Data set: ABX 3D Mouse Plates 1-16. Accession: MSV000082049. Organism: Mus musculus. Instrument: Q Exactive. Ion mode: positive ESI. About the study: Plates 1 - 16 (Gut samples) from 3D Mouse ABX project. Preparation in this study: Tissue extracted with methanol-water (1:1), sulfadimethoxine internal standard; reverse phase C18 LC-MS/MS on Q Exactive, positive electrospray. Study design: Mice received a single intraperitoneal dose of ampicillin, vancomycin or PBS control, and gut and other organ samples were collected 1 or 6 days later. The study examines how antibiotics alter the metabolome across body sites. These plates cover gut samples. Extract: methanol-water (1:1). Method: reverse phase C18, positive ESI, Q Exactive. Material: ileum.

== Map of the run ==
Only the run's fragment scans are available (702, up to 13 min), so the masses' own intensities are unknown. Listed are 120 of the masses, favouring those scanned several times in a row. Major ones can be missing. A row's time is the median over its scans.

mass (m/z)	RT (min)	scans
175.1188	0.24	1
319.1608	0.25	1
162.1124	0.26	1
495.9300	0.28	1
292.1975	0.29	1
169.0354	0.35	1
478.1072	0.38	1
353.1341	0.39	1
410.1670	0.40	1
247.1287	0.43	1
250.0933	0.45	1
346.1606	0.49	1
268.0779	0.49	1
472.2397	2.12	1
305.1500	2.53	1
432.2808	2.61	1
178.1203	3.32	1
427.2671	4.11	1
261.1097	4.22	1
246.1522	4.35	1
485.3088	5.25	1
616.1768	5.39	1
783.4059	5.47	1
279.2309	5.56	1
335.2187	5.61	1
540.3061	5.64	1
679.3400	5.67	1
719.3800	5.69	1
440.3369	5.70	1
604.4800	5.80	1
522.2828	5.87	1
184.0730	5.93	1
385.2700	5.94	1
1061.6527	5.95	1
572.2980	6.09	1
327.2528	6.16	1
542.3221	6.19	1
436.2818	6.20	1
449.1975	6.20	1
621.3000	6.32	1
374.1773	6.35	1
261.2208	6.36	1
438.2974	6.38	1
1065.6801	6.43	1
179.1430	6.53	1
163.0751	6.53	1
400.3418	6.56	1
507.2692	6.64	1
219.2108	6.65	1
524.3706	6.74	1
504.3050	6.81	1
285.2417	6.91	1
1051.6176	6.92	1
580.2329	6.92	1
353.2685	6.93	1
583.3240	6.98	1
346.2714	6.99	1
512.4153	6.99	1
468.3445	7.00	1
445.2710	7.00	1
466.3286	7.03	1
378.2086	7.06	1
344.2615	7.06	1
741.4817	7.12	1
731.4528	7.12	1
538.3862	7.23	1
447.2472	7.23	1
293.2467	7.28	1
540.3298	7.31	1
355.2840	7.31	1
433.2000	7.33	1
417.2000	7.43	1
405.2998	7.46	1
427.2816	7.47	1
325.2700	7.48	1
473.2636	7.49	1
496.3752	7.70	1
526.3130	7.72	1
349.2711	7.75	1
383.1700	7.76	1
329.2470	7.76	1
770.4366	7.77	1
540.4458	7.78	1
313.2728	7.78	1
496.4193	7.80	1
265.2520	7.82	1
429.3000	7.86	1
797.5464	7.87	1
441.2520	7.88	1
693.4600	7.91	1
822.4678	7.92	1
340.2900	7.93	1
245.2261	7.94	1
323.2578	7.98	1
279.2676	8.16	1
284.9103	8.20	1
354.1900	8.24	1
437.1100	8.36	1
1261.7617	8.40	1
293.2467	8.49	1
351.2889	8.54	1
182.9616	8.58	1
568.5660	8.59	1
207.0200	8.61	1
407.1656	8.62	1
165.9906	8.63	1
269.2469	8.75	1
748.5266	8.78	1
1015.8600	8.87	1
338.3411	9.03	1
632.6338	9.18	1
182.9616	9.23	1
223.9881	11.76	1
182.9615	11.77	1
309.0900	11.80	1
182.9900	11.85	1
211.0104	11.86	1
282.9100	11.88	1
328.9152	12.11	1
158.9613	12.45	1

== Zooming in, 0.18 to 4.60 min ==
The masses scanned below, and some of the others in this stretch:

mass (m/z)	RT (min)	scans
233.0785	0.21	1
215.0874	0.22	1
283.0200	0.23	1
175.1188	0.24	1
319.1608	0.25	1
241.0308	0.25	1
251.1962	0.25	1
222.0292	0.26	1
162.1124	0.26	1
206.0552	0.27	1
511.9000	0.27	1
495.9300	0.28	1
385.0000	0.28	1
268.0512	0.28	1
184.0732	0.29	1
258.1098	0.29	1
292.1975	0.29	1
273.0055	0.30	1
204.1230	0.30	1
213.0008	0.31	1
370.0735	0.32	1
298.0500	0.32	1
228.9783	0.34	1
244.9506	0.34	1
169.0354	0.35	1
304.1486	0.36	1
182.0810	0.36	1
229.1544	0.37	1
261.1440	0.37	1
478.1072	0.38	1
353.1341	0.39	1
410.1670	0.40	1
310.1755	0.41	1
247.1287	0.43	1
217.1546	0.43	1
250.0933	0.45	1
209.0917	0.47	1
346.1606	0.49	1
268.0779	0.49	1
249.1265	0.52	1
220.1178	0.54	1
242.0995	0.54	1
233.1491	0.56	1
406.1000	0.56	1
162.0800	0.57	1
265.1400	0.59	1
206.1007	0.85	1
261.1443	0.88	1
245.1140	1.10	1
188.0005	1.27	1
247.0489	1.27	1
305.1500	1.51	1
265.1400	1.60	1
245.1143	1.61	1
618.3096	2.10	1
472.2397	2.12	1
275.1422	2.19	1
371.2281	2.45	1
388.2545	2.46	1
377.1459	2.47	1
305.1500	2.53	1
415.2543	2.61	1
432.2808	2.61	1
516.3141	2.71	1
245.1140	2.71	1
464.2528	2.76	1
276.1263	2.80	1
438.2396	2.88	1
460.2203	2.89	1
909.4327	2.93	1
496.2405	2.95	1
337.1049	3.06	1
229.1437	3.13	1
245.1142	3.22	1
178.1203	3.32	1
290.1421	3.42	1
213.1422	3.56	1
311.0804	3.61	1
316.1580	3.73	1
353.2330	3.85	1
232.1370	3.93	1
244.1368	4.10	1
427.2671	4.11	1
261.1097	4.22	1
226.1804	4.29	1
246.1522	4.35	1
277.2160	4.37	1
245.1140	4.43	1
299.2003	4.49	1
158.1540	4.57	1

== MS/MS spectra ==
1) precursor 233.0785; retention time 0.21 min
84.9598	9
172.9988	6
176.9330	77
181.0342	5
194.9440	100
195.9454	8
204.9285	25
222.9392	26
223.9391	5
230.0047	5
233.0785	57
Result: Likely inorganic or metal-containing ion. Estimated probability 0.80.

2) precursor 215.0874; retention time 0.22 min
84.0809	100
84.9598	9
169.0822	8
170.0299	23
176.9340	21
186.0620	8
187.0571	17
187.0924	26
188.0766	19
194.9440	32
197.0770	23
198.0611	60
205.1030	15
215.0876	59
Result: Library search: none. No confident formula. Neutral losses: NH3 to 198.0611, H2O to 197.0770, CO to 187.0924, C2H7N to 170.0299.

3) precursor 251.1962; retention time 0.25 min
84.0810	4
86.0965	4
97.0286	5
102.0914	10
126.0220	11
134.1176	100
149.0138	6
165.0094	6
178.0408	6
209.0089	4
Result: Ion formula C11H27N2O4+; adduct and structure open. This scan alone may not settle the call. Estimated probability 0.94.
Peaks: 84.0810 C5H10N+; 86.0965 C5H12N+ (loss of C6H15NO4); 97.0286 C5H5O2+; 102.0914 C5H12NO+ (loss of C6H15NO3); 134.1176 C6H16NO2+ (loss of C5H11NO2)
Ranked candidates for C11H23NO4 [M+NH4]+: tert-butyl N,N-bis(2-methoxyethyl)carbamate, COCCN(CCOC)C(=O)OC(C)(C)C, p=25%; something else, p=75%

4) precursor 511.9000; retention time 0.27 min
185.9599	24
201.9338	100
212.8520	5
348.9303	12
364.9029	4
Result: Likely inorganic or metal-containing ion. Estimated probability 0.80.

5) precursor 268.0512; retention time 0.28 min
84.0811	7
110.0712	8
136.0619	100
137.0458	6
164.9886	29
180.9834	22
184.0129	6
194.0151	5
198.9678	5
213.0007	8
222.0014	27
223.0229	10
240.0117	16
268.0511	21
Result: Ion formula C9H15KN3O2S+; adduct and structure open. Another ion of the same compound would help confirm this.

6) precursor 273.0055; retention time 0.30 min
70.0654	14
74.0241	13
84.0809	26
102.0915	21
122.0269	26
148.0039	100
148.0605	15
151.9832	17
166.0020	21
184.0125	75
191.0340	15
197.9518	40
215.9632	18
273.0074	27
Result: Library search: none. No confident formula. Low-mass fragments fit 70.0654 C4H8N+.

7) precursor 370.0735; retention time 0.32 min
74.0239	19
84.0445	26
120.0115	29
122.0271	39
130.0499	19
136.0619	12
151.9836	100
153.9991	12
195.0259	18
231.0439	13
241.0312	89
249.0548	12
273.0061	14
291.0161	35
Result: [M+H]+ of C11H19N3O7S2; best candidate, uncertain: NC(CCC(=O)NC(CSSCC(N)C(=O)O)C(=O)O)C(=O)O. Estimated probability 0.61. Likely class: Carboxylic acids and derivatives.
Peaks: 74.0239 C2H4NO2+; 84.0445 C4H6NO+; 120.0115 C3H6NO2S+; 122.0271 C3H8NO2S+; 130.0499 C5H8NO3+; 231.0439 C8H11N2O4S+ (loss of C3H9NO3S); 241.0312 C6H13N2O4S2+ (loss of C5H7NO3); 249.0548 C8H13N2O5S+ (loss of C3H7NO2S)
Ranked candidates for C11H19N3O7S2 [M+H]+: NC(CCC(=O)NC(CSSCC(N)C(=O)O)C(=O)O)C(=O)O, p=61%; something else, p=39%

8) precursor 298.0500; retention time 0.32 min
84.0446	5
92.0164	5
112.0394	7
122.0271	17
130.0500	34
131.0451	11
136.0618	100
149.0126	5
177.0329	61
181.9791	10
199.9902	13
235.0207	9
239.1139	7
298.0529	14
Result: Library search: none. No confident formula. Low-mass fragments fit 130.0500 C5H8NO3+, 112.0394 C5H6NO2+.

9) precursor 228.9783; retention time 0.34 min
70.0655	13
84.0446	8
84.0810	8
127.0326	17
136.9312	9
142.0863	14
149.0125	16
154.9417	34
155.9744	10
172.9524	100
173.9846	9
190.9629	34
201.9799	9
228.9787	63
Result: Likely inorganic or metal-containing ion. This scan alone may not settle the call. Estimated probability 0.78.

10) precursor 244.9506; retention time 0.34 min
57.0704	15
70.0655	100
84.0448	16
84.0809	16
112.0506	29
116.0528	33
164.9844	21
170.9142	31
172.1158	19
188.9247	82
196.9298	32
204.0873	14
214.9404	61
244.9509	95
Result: Likely inorganic or metal-containing ion. This scan alone may not settle the call. Estimated probability 0.78.

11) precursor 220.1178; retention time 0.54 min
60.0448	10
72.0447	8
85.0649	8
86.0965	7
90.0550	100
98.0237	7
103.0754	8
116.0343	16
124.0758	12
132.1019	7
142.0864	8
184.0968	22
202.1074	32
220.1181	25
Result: Neutral formula C9H17NO5 ([M+H]+); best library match pantothenic acid, SMILES CC(C)(CO)C(O)C(=O)NCCC(=O)O. Regioisomers cannot be ruled out by MS2.
Peaks: 72.0447 C3H6NO+ (loss of C6H12O4); 85.0649 C5H9O+ (loss of C4H9NO4); 86.0965 C5H12N+ (loss of C4H6O5); 90.0550 C3H8NO2+ (loss of C6H10O3); 98.0237 C4H4NO2+; 103.0754 C5H11O2+ (*C(O)C(C)(C)CO); 116.0343 C4H6NO3+ (*C(=O)NCCC(=O)O); 124.0758 C7H10NO+; 142.0864 C7H12NO2+ (loss of C2H6O3); 184.0968 C9H14NO3+ (loss of 2 H2O); 202.1074 C9H16NO4+ (loss of H2O); 220.1181 C9H18NO5+ (precursor)

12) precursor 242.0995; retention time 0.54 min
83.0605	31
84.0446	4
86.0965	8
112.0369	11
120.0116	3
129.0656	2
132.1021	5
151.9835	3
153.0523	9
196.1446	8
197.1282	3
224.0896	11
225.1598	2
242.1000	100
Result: Comes out with scan 11, and together they fit one molecule, C9H17NO5, as [M+H]+ there and [M+Na]+ here. That would make the ion C9H17NNaO5+.
Peaks: 84.0446 C4H6NO+ (loss of C5H11NaO4); 86.0965 C5H12N+ (loss of C4H5NaO5); 112.0369 C3H7NNaO2+ (loss of C6H10O3); 132.1021 C6H14NO2+ (loss of C3H3NaO3); 153.0523 C6H10NaO3+ (loss of C3H7NO2); 224.0896 C9H15NNaO4+ (loss of H2O); 242.1000 C9H17NNaO5+ (precursor)

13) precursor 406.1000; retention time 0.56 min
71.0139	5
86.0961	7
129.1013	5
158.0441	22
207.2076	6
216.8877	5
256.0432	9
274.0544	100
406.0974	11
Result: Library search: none. No confident formula. Low-mass fragments fit 86.0961 C5H12N+.

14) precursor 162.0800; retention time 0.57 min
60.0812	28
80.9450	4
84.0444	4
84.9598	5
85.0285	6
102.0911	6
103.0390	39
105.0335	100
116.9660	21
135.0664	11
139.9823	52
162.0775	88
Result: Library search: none. No confident formula. Low-mass fragments fit 102.0911 C5H12NO+, 60.0812 C3H10N+.

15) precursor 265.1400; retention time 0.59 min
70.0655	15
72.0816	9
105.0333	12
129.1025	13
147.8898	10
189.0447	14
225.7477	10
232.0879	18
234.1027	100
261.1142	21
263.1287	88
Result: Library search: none. No confident formula. Low-mass fragments fit 129.1025 C6H13N2O+, 70.0655 C4H8N+.

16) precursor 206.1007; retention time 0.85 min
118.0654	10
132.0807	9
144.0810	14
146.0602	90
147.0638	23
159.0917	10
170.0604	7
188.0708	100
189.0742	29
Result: [M+H]+ of C11H12N2O2, probably Tryptophan, NC(Cc1c[nH]c2ccccc12)C(=O)O. The selected precursor is its M+1 isotope peak. Estimated probability 0.78.

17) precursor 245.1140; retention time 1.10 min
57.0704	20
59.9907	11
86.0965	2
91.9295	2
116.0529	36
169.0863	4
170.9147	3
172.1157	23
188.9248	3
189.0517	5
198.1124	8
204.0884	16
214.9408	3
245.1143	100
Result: Ion formula probably C11H21N2S2+. Estimated probability 0.84.
Peaks: 57.0704 C4H9+ (loss of C7H12N2S2); 59.9907 CH2NS+ (loss of C10H19NS); 86.0965 C5H12N+ (loss of C6H9NS2); 116.0529 C5H10NS+ (loss of C6H11NS); 172.1157 C9H18NS+ (loss of C2H3NS); 189.0517 C7H13N2S2+ (loss of C4H8); 204.0884 C9H18NS2+ (loss of C2H3N); 245.1143 C11H21N2S2+ (precursor)

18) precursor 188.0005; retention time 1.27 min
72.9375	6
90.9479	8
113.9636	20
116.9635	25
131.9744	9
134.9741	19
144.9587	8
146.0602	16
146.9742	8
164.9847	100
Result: Likely inorganic or metal-containing ion. Estimated probability 0.80.

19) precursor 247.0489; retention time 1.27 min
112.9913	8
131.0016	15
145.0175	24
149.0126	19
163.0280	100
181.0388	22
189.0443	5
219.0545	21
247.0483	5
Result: Likely metal adduct ion. Estimated probability 0.93.

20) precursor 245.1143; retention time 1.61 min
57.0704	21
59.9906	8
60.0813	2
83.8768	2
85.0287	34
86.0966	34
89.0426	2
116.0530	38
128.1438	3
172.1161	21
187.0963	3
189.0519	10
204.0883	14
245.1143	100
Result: Ion formula probably C11H21N2S2+. Estimated probability 0.84.
Peaks: 57.0704 C4H9+ (loss of C7H12N2S2); 59.9906 CH2NS+ (loss of C10H19NS); 60.0813 C3H10N+ (loss of C8H11NS2); 86.0966 C5H12N+ (loss of C6H9NS2); 89.0426 C4H9S+ (loss of C7H12N2S); 116.0530 C5H10NS+ (loss of C6H11NS); 128.1438 C8H18N+ (loss of C3H3NS2); 172.1161 C9H18NS+ (loss of C2H3NS); 189.0519 C7H13N2S2+ (loss of C4H8); 204.0883 C9H18NS2+ (loss of C2H3N); 245.1143 C11H21N2S2+ (precursor)

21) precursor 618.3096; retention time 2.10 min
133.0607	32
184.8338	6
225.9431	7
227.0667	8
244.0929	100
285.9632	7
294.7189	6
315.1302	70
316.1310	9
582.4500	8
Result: C25H44N7O11+; most likely C25H43N7O11 as [M+H]+. No structure assigned. This scan alone may not settle the call. Estimated probability 0.83.
Peaks: 133.0607 C4H9N2O3+; 227.0667 C9H11N2O5+; 244.0929 C9H14N3O5+; 315.1302 C12H19N4O6+

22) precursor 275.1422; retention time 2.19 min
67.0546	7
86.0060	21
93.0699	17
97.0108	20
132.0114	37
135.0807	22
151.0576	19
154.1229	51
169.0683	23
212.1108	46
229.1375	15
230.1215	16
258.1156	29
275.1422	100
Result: C12H23N2O3S+; most likely C12H22N2O3S as [M+H]+. No structure assigned. Estimated probability 0.81.
Peaks: 67.0546 C5H7+; 86.0060 C3H4NS+ (loss of C9H19NO3); 93.0699 C7H9+ (loss of C5H14N2O3S); 97.0108 C5H5S+ (loss of C7H18N2O3); 132.0114 C4H6NO2S+ (loss of C8H17NO); 135.0807 C9H11O+; 151.0576 C9H11S+; 154.1229 C9H16NO+ (loss of C3H7NO2S); 169.0683 C9H13OS+ (loss of C3H10N2O2); 212.1108 C11H18NOS+ (loss of CH5NO2); 229.1375 C11H21N2OS+ (loss of CH2O2); 230.1215 C11H20NO2S+ (loss of CH3NO); 258.1156 C12H20NO3S+ (loss of NH3); 275.1422 C12H23N2O3S+ (precursor)
Ranked candidates for C12H22N2O3S [M+H]+: NC(=O)CCCCCCCC1NC(C(=O)O)CS1 (in silico), p=13%; something else, p=87%

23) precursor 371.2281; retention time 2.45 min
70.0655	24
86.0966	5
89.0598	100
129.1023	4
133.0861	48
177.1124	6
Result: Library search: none. Tentative formulas, best first: C17H31N4O5+ 0.42. Low-mass fragments fit 133.0861 C6H13O3+, 89.0598 C4H9O2+, 70.0655 C4H8N+. Possible markers: 133.0861 (polyethylene glycol unit), 89.0598 (polyethylene glycol unit), 70.0655 (proline immonium).

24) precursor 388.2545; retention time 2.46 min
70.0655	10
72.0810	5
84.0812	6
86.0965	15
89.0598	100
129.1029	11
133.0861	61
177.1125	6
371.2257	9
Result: [M+NH4]+ of C16H34O9, probably Octaethylene glycol, OCCOCCOCCOCCOCCOCCOCCOCCO. Estimated probability 0.90. Likely class: Organooxygen compounds.
Peaks: 89.0598 C4H9O2+ (*CCOCCO); 133.0861 C6H13O3+ (*CCOCCOCCO); 177.1125 C8H17O4+ (*CCOCCOCCOCCO)
Ranked candidates for C16H34O9 [M+NH4]+: Octaethylene glycol, OCCOCCOCCOCCOCCOCCOCCOCCO, p=90%; something else, p=10%

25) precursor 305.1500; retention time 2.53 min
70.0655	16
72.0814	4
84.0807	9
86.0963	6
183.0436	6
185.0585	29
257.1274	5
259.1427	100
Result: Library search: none. No confident formula. Low-mass fragments fit 86.0963 C5H12N+, 84.0807 C5H10N+, 70.0655 C4H8N+. Possible markers: 70.0655 (proline immonium).

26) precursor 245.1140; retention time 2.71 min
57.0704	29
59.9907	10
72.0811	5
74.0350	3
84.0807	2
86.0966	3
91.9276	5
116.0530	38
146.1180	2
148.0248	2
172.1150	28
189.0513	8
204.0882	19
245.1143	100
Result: Ion formula probably C11H21N2S2+. Estimated probability 0.84.
Peaks: 57.0704 C4H9+ (loss of C7H12N2S2); 59.9907 CH2NS+ (loss of C10H19NS); 72.0811 C4H10N+ (loss of C7H11NS2); 84.0807 C5H10N+ (loss of C6H11NS2); 86.0966 C5H12N+ (loss of C6H9NS2); 116.0530 C5H10NS+ (loss of C6H11NS); 148.0248 C5H10NS2+ (loss of C6H11N); 172.1150 C9H18NS+ (loss of C2H3NS); 189.0513 C7H13N2S2+ (loss of C4H8); 204.0882 C9H18NS2+ (loss of C2H3N); 245.1143 C11H21N2S2+ (precursor)

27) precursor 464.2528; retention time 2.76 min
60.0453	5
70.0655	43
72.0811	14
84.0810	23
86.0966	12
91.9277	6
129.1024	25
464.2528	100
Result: Ion formula probably C25H35N3NaO4+. Another ion of the same compound would help confirm this. Estimated probability 0.76.
Peaks: 60.0453 C2H6NO+; 70.0655 C4H8N+; 72.0811 C4H10N+; 84.0810 C5H10N+; 86.0966 C5H12N+; 129.1024 C6H13N2O+; 464.2528 C25H35N3NaO4+ (precursor)

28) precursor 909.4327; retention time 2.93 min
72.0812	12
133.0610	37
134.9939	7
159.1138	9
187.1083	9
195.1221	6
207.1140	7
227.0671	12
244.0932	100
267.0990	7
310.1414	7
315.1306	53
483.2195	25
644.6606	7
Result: Ion formula probably C39H61N10O15+. Estimated probability 0.54.
Peaks: 72.0812 C4H10N+; 133.0610 C4H9N2O3+; 159.1138 C7H15N2O2+; 187.1083 C8H15N2O3+; 195.1221 C8H19O5+; 207.1140 C11H15N2O2+; 244.0932 C9H14N3O5+; 267.0990 C13H11N6O+; 310.1414 C15H16N7O+

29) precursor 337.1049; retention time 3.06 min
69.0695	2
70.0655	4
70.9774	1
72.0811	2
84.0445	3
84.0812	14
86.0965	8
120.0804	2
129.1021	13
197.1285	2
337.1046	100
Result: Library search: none. No confident formula. Low-mass fragments fit 129.1021 C6H13N2O+, 120.0804 C8H10N+, 86.0965 C5H12N+, 84.0812 C5H10N+, 84.0445 C4H6NO+, 72.0811 C4H10N+, 70.0655 C4H8N+, 69.0695 C5H9+. Possible markers: 86.0965 (leucine or isoleucine immonium), 84.0812 (lysine or pipecolate immonium), 84.0445 (glutamate or glutamine fragment).

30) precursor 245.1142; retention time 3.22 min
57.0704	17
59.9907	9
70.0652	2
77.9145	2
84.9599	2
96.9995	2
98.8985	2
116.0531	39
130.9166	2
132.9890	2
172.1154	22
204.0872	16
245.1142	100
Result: Ion formula probably C11H21N2S2+. Estimated probability 0.84.
Peaks: 57.0704 C4H9+ (loss of C7H12N2S2); 59.9907 CH2NS+ (loss of C10H19NS); 70.0652 C4H8N+ (loss of C7H13NS2); 116.0531 C5H10NS+ (loss of C6H11NS); 132.9890 C3H5N2S2+ (loss of C8H16); 172.1154 C9H18NS+ (loss of C2H3NS); 204.0872 C9H18NS2+ (loss of C2H3N); 245.1142 C11H21N2S2+ (precursor)

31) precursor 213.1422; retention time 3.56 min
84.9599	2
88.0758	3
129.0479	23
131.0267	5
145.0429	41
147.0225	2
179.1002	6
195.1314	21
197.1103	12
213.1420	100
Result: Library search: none. No confident formula. Neutral losses: H2O to 195.1314.

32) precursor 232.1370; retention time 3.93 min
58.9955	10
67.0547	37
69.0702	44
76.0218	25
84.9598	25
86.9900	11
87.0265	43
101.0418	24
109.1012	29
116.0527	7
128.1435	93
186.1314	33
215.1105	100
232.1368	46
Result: [M+H]+ of C11H21NO2S; best candidate, uncertain: 2-heptyl-1,3-thiazolidine-4-carboxylic acid, CCCCCCCC1NC(C(=O)O)CS1. Estimated probability 0.52. Likely class: Carboxylic acids and derivatives.
Peaks: 58.9955 C2H3S+ (loss of C9H19NO2); 67.0547 C5H7+ (loss of C6H15NO2S); 69.0702 C5H9+ (loss of C6H13NO2S); 76.0218 C2H6NS+ (loss of C9H16O2); 86.9900 C3H3OS+ (loss of C8H19NO); 87.0265 C4H7S+ (loss of C7H15NO2); 101.0418 C5H9S+ (loss of C6H13NO2); 109.1012 C8H13+ (loss of C3H9NO2S); 116.0527 C5H10NS+ (loss of C6H12O2); 128.1435 C8H18N+ (loss of C3H4O2S); 186.1314 C10H20NS+ (loss of CH2O2); 215.1105 C11H19O2S+ (loss of NH3); 232.1368 C11H22NO2S+ (precursor)
Ranked candidates for C11H21NO2S [M+H]+: 2-heptyl-1,3-thiazolidine-4-carboxylic acid, CCCCCCCC1NC(C(=O)O)CS1, p=52%; 2-heptan-3-yl-1,3-thiazolidine-4-carboxylic acid, CCCCC(CC)C1NC(C(=O)O)CS1, p=6%; something else, p=42%

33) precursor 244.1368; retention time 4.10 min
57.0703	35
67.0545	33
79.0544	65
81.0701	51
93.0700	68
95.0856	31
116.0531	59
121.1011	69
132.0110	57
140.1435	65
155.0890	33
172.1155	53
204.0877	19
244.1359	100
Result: C12H22NO2S+; most likely C12H21NO2S as [M+H]+. No structure assigned. Estimated probability 0.81. Likely class: Carboxylic acids and derivatives.
Peaks: 57.0703 C4H9+ (loss of C8H13NO2S); 67.0545 C5H7+ (loss of C7H15NO2S); 79.0544 C6H7+ (loss of C6H15NO2S); 81.0701 C6H9+ (loss of C6H13NO2S); 93.0700 C7H9+ (loss of C5H13NO2S); 95.0856 C7H11+ (loss of C5H11NO2S); 116.0531 C5H10NS+ (loss of C7H12O2); 121.1011 C9H13+ (loss of C3H9NO2S); 132.0110 C4H6NO2S+ (loss of C8H16); 140.1435 C9H18N+ (loss of C3H4O2S); 155.0890 C9H15S+ (loss of C3H7NO2); 172.1155 C9H18NS+ (loss of C3H4O2); 244.1359 C12H22NO2S+ (precursor)
Ranked candidates for C12H21NO2S [M+H]+: CCCCCC=CCC1NC(C(=O)O)CS1 (in silico), p=17%; CC(C)=CCCC(C)C1NC(C(=O)O)CS1, p=4%; something else, p=79%

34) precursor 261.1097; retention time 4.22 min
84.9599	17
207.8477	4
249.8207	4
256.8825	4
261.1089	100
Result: Ion formula probably C13H18NaO4+. This scan alone may not settle the call.

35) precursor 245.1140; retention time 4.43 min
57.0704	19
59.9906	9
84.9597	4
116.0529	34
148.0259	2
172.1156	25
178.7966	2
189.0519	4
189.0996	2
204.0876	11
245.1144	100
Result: Ion formula probably C11H21N2S2+. Estimated probability 0.84.
Peaks: 57.0704 C4H9+ (loss of C7H12N2S2); 59.9906 CH2NS+ (loss of C10H19NS); 116.0529 C5H10NS+ (loss of C6H11NS); 148.0259 C5H10NS2+ (loss of C6H11N); 172.1156 C9H18NS+ (loss of C2H3NS); 189.0519 C7H13N2S2+ (loss of C4H8); 204.0876 C9H18NS2+ (loss of C2H3N); 245.1144 C11H21N2S2+ (precursor)

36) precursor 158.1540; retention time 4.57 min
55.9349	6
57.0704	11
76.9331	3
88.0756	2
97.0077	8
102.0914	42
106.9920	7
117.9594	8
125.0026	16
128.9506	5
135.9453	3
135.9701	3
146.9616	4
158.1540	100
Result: C9H20NO+; most likely C9H19NO as [M+H]+. No structure assigned. Estimated probability 0.88.
Peaks: 57.0704 C4H9+ (loss of C5H11NO); 88.0756 C4H10NO+ (loss of C5H10); 102.0914 C5H12NO+ (loss of C4H8); 158.1540 C9H20NO+ (precursor)
Ranked candidates for C9H19NO [M+H]+: 3-methyl-N-(2-methylpropyl)butanamide, CC(C)CNC(=O)CC(C)C, p=6%; N-(2-methylpropyl)pentanamide, CCCCC(=O)NCC(C)C, p=6%; N,N-dibutylformamide, CCCCN(C=O)CCCC, p=5%; something else, p=83%

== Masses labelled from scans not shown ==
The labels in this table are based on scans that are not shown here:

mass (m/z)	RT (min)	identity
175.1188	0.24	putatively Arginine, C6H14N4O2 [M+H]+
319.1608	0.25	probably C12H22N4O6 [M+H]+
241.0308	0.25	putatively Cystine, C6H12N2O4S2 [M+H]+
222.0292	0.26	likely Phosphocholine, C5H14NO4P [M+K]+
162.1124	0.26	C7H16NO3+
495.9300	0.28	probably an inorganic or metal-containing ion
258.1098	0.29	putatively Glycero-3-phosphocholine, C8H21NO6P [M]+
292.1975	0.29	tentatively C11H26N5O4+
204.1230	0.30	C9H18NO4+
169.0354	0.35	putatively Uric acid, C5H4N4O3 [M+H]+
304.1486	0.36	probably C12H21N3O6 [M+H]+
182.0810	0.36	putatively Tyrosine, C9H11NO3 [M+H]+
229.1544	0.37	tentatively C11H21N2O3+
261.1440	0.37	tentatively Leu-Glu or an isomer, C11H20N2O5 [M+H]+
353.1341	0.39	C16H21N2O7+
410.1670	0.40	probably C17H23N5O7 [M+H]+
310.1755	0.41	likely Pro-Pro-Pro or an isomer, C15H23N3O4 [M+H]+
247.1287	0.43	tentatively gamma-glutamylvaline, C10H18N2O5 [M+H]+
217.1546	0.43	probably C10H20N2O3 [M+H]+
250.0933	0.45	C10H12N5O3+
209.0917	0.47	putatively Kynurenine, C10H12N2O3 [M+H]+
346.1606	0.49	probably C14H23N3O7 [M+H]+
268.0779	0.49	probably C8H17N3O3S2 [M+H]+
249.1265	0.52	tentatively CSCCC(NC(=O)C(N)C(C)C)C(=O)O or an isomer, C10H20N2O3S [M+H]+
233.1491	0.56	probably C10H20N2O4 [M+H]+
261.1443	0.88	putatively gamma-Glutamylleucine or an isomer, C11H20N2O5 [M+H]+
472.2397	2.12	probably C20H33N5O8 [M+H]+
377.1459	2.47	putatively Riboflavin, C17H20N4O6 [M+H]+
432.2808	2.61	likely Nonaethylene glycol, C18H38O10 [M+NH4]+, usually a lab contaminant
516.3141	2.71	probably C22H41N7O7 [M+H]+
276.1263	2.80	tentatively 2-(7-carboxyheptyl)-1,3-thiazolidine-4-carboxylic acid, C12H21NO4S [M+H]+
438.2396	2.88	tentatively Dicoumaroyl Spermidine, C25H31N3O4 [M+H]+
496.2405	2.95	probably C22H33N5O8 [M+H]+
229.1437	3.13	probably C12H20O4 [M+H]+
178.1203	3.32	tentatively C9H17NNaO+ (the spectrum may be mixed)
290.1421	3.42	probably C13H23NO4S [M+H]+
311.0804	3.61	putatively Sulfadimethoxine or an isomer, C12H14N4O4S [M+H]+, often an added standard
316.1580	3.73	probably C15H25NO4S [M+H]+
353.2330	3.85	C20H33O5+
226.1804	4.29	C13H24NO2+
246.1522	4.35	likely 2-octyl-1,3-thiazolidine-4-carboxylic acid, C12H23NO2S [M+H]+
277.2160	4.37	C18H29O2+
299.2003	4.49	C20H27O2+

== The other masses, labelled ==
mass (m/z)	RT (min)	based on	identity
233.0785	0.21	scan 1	probably an inorganic or metal-containing ion
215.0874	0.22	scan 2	no label
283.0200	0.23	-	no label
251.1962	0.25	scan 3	probably C11H27N2O4+
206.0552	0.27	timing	probably [M+Na]+ of the molecule that gives 222.0292 (likely Phosphocholine)
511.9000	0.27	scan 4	probably an inorganic or metal-containing ion
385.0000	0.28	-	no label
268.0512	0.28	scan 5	probably C9H15KN3O2S+
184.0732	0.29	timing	probably [M+H]+ of the molecule that gives 222.0292 (likely Phosphocholine)
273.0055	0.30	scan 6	no label
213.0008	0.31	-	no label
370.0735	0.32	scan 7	tentatively NC(CCC(=O)NC(CSSCC(N)C(=O)O)C(=O)O)C(=O)O, C11H19N3O7S2 [M+H]+
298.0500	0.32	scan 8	no label
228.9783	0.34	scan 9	probably an inorganic or metal-containing ion
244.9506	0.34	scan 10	probably an inorganic or metal-containing ion
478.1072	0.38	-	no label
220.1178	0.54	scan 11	putatively pantothenic acid, C9H17NO5 [M+H]+
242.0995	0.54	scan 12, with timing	probably [M+Na]+ of the molecule that gives 220.1178 (putatively pantothenic acid)
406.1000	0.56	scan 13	no label
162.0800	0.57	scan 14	no label
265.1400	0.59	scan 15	no label
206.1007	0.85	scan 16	perhaps an isotope peak of C11H13N2O2+
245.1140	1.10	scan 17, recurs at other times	tentatively C11H21N2S2+ (perhaps background, or a peak's tail)
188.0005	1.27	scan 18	probably an inorganic or metal-containing ion
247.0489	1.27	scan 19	probably a metal adduct ion
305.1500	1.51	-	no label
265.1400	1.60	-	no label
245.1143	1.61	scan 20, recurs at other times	tentatively C11H21N2S2+ (perhaps background, or a peak's tail)
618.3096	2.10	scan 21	probably C25H43N7O11 [M+H]+
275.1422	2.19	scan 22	probably C12H22N2O3S [M+H]+
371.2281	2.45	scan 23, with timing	probably [M+H]+ of the molecule that gives 388.2545 (likely Octaethylene glycol), usually a lab contaminant
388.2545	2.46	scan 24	likely Octaethylene glycol, C16H34O9 [M+NH4]+, usually a lab contaminant
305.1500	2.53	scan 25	no label
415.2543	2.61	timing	probably [M+H]+ of the molecule that gives 432.2808 (likely Nonaethylene glycol), usually a lab contaminant
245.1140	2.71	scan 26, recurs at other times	tentatively C11H21N2S2+ (perhaps background, or a peak's tail)
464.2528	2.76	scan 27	tentatively C25H35N3NaO4+
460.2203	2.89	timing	probably [M+Na]+ of the molecule that gives 438.2396 (tentatively Dicoumaroyl Spermidine)
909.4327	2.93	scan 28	tentatively C39H61N10O15+
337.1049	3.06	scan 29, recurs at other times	no label (perhaps background, or a peak's tail)
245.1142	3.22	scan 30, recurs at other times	tentatively C11H21N2S2+ (perhaps background, or a peak's tail)
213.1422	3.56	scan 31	no label
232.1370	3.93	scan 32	tentatively 2-heptyl-1,3-thiazolidine-4-carboxylic acid, C11H21NO2S [M+H]+
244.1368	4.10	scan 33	probably C12H21NO2S [M+H]+
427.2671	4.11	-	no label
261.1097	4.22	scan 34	tentatively C13H18NaO4+
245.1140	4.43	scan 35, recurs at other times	tentatively C11H21N2S2+ (perhaps background, or a peak's tail)
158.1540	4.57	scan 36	probably C9H19NO [M+H]+

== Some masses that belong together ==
- At 0.26 min, 3 masses probably come from one molecule, likely Phosphocholine (C5H14NO4P): 222.0292 [M+K]+, 184.0732 [M+H]+ and 206.0552 [M+Na]+.
- At 0.54 min, 2 masses probably come from one molecule, putatively pantothenic acid (C9H17NO5): 220.1178 [M+H]+ and 242.0995 [M+Na]+.
- At 2.46 min, 2 masses probably come from one molecule, likely Octaethylene glycol (C16H34O9), usually a lab contaminant: 388.2545 [M+NH4]+ and 371.2281 [M+H]+.
- At 2.61 min, 2 masses probably come from one molecule, likely Nonaethylene glycol (C18H38O10), usually a lab contaminant: 432.2808 [M+NH4]+ and 415.2543 [M+H]+.
- At 2.88 min, 2 masses probably come from one molecule, tentatively Dicoumaroyl Spermidine (C25H31N3O4): 438.2396 [M+H]+ and 460.2203 [M+Na]+.